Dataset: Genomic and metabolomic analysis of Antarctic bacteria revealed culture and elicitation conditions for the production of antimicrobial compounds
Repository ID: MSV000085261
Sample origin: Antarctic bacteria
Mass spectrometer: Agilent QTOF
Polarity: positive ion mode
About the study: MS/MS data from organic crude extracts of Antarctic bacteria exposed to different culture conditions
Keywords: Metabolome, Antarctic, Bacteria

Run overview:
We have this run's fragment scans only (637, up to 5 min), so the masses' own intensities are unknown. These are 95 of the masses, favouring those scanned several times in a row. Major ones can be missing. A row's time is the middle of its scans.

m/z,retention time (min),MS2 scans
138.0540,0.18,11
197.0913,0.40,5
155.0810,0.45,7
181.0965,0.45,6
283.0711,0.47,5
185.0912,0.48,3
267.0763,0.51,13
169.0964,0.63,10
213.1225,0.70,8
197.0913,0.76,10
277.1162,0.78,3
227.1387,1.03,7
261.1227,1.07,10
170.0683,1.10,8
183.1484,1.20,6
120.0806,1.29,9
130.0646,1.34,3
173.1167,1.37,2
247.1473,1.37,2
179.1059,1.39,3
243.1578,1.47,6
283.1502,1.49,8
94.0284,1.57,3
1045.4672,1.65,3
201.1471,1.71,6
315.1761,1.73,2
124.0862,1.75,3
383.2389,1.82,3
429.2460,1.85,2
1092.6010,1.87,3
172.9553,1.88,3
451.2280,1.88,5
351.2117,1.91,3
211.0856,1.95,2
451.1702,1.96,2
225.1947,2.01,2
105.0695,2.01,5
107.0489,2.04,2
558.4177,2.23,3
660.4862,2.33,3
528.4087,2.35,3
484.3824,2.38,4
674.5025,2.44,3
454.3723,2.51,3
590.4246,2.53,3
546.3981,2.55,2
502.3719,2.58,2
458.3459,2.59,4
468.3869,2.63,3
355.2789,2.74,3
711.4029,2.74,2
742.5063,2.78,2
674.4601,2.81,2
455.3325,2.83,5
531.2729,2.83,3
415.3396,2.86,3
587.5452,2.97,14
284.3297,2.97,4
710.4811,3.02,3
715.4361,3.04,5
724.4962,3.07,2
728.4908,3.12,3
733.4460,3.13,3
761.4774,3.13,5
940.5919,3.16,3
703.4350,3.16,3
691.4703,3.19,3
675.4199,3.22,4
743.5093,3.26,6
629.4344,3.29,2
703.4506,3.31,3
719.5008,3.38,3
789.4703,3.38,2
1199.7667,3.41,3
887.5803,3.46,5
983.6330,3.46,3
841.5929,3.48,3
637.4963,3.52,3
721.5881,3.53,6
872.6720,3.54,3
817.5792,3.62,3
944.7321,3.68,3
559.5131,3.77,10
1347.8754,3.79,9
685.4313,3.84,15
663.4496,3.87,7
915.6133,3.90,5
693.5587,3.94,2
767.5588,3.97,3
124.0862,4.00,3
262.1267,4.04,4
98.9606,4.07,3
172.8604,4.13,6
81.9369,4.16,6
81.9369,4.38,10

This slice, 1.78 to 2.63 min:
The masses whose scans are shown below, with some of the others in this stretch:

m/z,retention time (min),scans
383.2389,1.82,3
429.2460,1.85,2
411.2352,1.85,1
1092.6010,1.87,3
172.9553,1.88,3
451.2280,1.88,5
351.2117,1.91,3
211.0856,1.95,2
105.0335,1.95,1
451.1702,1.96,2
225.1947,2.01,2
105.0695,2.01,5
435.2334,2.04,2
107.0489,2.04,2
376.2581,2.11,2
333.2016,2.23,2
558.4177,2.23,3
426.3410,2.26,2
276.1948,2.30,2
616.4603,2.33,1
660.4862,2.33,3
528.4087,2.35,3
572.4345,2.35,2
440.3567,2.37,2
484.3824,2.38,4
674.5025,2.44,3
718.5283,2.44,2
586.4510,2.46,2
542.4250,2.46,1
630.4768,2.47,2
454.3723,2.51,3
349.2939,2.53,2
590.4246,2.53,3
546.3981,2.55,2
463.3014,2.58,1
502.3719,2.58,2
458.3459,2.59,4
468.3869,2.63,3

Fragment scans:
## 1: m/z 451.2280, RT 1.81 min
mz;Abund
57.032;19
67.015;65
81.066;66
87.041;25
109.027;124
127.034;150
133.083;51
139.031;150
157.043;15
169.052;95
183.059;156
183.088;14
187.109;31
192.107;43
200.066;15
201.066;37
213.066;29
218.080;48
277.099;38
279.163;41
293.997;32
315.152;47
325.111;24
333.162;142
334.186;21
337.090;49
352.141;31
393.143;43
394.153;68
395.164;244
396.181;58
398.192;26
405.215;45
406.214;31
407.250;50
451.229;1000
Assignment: Ion formula C22H36NaO8+; adduct and structure open. Another ion of the same compound would help confirm this.

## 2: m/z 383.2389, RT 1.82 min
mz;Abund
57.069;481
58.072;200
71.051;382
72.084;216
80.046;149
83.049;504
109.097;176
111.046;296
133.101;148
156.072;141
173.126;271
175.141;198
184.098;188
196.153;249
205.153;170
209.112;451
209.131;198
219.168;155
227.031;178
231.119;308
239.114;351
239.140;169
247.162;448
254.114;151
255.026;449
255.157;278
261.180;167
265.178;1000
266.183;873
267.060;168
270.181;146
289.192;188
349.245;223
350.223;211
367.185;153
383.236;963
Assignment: Low-mass fragments fit 133.101 C10H13+, 57.069 C4H9+. Formula: undetermined. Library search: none.

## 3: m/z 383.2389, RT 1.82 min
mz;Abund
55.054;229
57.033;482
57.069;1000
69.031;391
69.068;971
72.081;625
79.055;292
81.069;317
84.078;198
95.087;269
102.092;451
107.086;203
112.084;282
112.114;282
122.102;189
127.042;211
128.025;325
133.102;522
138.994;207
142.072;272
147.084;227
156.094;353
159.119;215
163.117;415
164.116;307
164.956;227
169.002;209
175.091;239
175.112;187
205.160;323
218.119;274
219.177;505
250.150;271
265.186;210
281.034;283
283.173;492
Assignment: Best ion formula, uncertain: C21H35O6+. The call may need more than this one scan. Some main peaks are unassigned, so the spectrum may be mixed.

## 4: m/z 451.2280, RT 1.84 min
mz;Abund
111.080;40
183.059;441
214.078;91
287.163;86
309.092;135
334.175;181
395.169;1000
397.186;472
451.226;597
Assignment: Ion C22H36NaO8+, likely [M+Na]+ of C22H36O8; structure open. Another ion of the same compound would help confirm this.
Annotated peaks:
451.226 C22H36NaO8+ precursor
395.169 C18H28NaO8+ (loss of C4H8)
309.092 C13H18NaO7+
287.163 C16H24NaO3+

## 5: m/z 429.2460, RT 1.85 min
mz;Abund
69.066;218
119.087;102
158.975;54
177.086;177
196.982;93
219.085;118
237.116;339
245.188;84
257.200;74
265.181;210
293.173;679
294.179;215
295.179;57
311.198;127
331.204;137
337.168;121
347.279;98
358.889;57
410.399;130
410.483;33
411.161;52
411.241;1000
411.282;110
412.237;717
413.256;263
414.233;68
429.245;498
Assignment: Elutes with scan 4, and the two masses fit one molecule, C22H36O8, as [M+Na]+ there and [M+H]+ here. The ion is then C22H37O8+.

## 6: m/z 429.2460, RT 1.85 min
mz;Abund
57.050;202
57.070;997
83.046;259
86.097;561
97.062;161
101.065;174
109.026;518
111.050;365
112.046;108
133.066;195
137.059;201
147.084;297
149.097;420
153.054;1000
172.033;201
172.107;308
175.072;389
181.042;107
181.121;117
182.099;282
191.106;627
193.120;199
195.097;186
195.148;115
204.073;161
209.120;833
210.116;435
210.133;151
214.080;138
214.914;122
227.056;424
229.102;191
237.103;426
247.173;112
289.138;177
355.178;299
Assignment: Elutes with scan 4, and the two masses fit one molecule, C22H36O8, as [M+Na]+ there and [M+H]+ here. Without that clue: Low-mass fragments fit 86.097 C5H12N+, 57.070 C4H9+. Possible markers: 86.097 (leucine or isoleucine immonium). Formula: undetermined. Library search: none.

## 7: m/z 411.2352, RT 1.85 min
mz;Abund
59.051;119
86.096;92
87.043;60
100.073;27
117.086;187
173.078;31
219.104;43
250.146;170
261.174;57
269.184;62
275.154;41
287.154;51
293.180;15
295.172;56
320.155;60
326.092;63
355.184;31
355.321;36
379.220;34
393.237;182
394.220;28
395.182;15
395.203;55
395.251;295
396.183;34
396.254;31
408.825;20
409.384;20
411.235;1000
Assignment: Low-mass fragments fit 87.043 C4H7O2+, 86.096 C5H12N+. Possible markers: 86.096 (leucine or isoleucine immonium). Formula: undetermined. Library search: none.

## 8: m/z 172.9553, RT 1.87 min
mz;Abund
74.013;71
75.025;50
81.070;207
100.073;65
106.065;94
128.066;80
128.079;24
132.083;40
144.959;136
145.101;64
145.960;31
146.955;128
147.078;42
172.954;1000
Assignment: Best ion formula, uncertain: C7H3Cl2O+. This scan alone may not settle the call.

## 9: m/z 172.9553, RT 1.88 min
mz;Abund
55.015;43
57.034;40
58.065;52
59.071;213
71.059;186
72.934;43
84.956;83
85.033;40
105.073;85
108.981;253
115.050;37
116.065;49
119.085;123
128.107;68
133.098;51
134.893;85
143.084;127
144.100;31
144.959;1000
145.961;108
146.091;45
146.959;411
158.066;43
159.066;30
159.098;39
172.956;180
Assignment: Best ion formula, uncertain: C7H3Cl2O+. This scan alone may not settle the call. Some main peaks are unassigned, so the spectrum may be mixed.

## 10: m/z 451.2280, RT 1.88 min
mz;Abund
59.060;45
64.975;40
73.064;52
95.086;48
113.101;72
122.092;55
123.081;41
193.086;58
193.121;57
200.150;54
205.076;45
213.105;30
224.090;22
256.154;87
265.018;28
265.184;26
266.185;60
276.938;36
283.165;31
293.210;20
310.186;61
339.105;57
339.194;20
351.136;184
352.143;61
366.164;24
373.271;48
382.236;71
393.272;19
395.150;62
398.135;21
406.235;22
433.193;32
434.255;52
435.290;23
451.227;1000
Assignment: Best ion formula, uncertain: C22H36NaO8+. Another ion of the same compound would help confirm this.

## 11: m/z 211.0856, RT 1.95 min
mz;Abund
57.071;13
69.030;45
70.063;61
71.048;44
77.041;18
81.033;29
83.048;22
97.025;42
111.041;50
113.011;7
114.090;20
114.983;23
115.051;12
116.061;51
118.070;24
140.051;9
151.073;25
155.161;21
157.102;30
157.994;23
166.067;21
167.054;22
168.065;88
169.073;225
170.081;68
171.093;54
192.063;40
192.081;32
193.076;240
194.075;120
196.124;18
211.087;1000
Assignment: Ion C13H11N2O+, likely [M+H]+ of C13H10N2O; structure open.

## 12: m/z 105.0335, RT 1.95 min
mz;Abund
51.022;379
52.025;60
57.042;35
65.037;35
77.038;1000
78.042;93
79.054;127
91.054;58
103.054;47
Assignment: Best ion formula, uncertain: C7H5O+. This scan alone may not settle the call.
Annotated peaks:
77.038 C6H5+ (loss of CO)
51.022 C4H3+ (loss of C3H2O)

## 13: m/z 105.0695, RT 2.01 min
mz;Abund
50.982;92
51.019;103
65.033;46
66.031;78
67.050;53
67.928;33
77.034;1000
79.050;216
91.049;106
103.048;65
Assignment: Ion formula C8H9+; adduct and structure open. This scan alone may not settle the call. Some main peaks are unassigned, so the spectrum may be mixed.

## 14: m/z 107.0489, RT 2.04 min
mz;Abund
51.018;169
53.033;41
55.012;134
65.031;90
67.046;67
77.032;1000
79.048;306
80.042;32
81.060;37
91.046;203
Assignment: Ion formula C7H7O+; adduct and structure open. Some main peaks are unassigned, so the spectrum may be mixed.

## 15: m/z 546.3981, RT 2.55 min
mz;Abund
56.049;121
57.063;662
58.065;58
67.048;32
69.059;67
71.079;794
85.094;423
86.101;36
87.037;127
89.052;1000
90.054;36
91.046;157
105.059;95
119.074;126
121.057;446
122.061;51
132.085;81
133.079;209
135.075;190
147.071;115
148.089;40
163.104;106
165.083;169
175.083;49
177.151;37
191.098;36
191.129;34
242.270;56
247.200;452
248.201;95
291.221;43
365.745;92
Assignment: Best ion formula, uncertain: C29H56NO8+. This scan alone may not settle the call. Some main peaks are unassigned, so the spectrum may be mixed.

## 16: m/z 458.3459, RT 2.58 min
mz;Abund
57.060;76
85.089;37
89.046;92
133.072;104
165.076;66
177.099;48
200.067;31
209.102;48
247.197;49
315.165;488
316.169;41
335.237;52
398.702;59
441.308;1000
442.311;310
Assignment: Best ion formula, uncertain: C25H48NO6+. Another ion of the same compound would help confirm this.

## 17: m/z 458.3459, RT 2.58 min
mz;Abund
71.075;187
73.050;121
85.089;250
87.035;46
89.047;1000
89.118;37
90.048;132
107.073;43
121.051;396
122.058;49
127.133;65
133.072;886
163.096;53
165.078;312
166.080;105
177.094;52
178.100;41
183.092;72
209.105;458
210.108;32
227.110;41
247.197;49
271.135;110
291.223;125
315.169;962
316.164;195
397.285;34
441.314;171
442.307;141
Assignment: Best ion formula, uncertain: C25H48NO6+. Another ion of the same compound would help confirm this.
Annotated peaks:
163.096 C7H15O4+
121.051 C4H9O4+

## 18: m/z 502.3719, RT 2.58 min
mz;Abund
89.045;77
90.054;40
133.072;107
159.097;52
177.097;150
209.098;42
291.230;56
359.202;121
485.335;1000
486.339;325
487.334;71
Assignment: Best ion formula, uncertain: C27H52NO7+. This scan alone may not settle the call.

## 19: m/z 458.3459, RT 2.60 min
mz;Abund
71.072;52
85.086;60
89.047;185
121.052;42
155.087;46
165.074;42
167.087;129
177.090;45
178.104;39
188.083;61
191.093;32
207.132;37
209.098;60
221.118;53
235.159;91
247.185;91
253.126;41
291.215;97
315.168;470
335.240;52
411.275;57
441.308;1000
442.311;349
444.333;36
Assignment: Best ion formula, uncertain: C25H48NO6+. Another ion of the same compound would help confirm this.

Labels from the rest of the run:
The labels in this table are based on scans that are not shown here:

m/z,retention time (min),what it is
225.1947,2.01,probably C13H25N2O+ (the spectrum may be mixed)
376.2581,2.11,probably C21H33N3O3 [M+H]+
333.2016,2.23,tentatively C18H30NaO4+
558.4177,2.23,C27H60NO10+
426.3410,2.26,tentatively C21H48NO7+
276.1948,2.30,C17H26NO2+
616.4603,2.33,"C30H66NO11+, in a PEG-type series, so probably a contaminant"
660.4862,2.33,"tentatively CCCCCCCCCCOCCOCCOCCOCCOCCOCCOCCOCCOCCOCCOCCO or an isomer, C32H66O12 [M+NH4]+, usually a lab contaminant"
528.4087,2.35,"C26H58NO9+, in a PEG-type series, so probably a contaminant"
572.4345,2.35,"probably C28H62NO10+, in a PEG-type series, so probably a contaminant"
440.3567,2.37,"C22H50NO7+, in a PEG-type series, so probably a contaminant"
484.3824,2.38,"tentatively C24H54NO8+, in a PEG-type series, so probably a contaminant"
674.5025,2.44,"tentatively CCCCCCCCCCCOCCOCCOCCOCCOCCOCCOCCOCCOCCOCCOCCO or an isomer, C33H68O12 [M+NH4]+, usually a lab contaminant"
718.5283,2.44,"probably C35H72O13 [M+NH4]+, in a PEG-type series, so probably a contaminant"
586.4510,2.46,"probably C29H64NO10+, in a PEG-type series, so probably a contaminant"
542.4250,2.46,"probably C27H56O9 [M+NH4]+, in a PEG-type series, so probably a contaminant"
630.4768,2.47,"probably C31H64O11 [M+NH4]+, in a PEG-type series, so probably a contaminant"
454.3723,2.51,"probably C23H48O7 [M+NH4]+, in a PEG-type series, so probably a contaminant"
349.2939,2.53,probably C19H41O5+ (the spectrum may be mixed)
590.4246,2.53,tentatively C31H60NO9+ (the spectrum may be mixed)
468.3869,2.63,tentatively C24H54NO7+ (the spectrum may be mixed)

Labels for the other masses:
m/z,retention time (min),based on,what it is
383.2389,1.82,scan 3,tentatively C21H35O6+ (the spectrum may be mixed)
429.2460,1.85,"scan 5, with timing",probably [M+H]+ of the molecule that gives 451.2280 (C22H36O8)
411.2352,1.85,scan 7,unknown
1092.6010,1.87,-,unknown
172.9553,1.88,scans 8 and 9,tentatively C7H3Cl2O+
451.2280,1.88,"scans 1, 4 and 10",probably C22H36O8 [M+Na]+
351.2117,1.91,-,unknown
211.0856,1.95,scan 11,probably C13H10N2O [M+H]+
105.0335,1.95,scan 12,tentatively C7H5O+
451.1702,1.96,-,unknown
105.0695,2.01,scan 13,probably C8H9+ (the spectrum may be mixed)
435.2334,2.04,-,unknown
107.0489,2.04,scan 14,probably C7H7O+ (the spectrum may be mixed)
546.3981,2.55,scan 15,tentatively C29H56NO8+ (the spectrum may be mixed)
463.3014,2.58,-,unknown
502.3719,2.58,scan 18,tentatively C27H52NO7+
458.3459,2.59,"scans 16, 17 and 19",tentatively C25H48NO6+

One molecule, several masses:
- At 1.88 min, 2 masses probably come from one molecule, C22H36O8: 451.2280 [M+Na]+ and 429.2460 [M+H]+.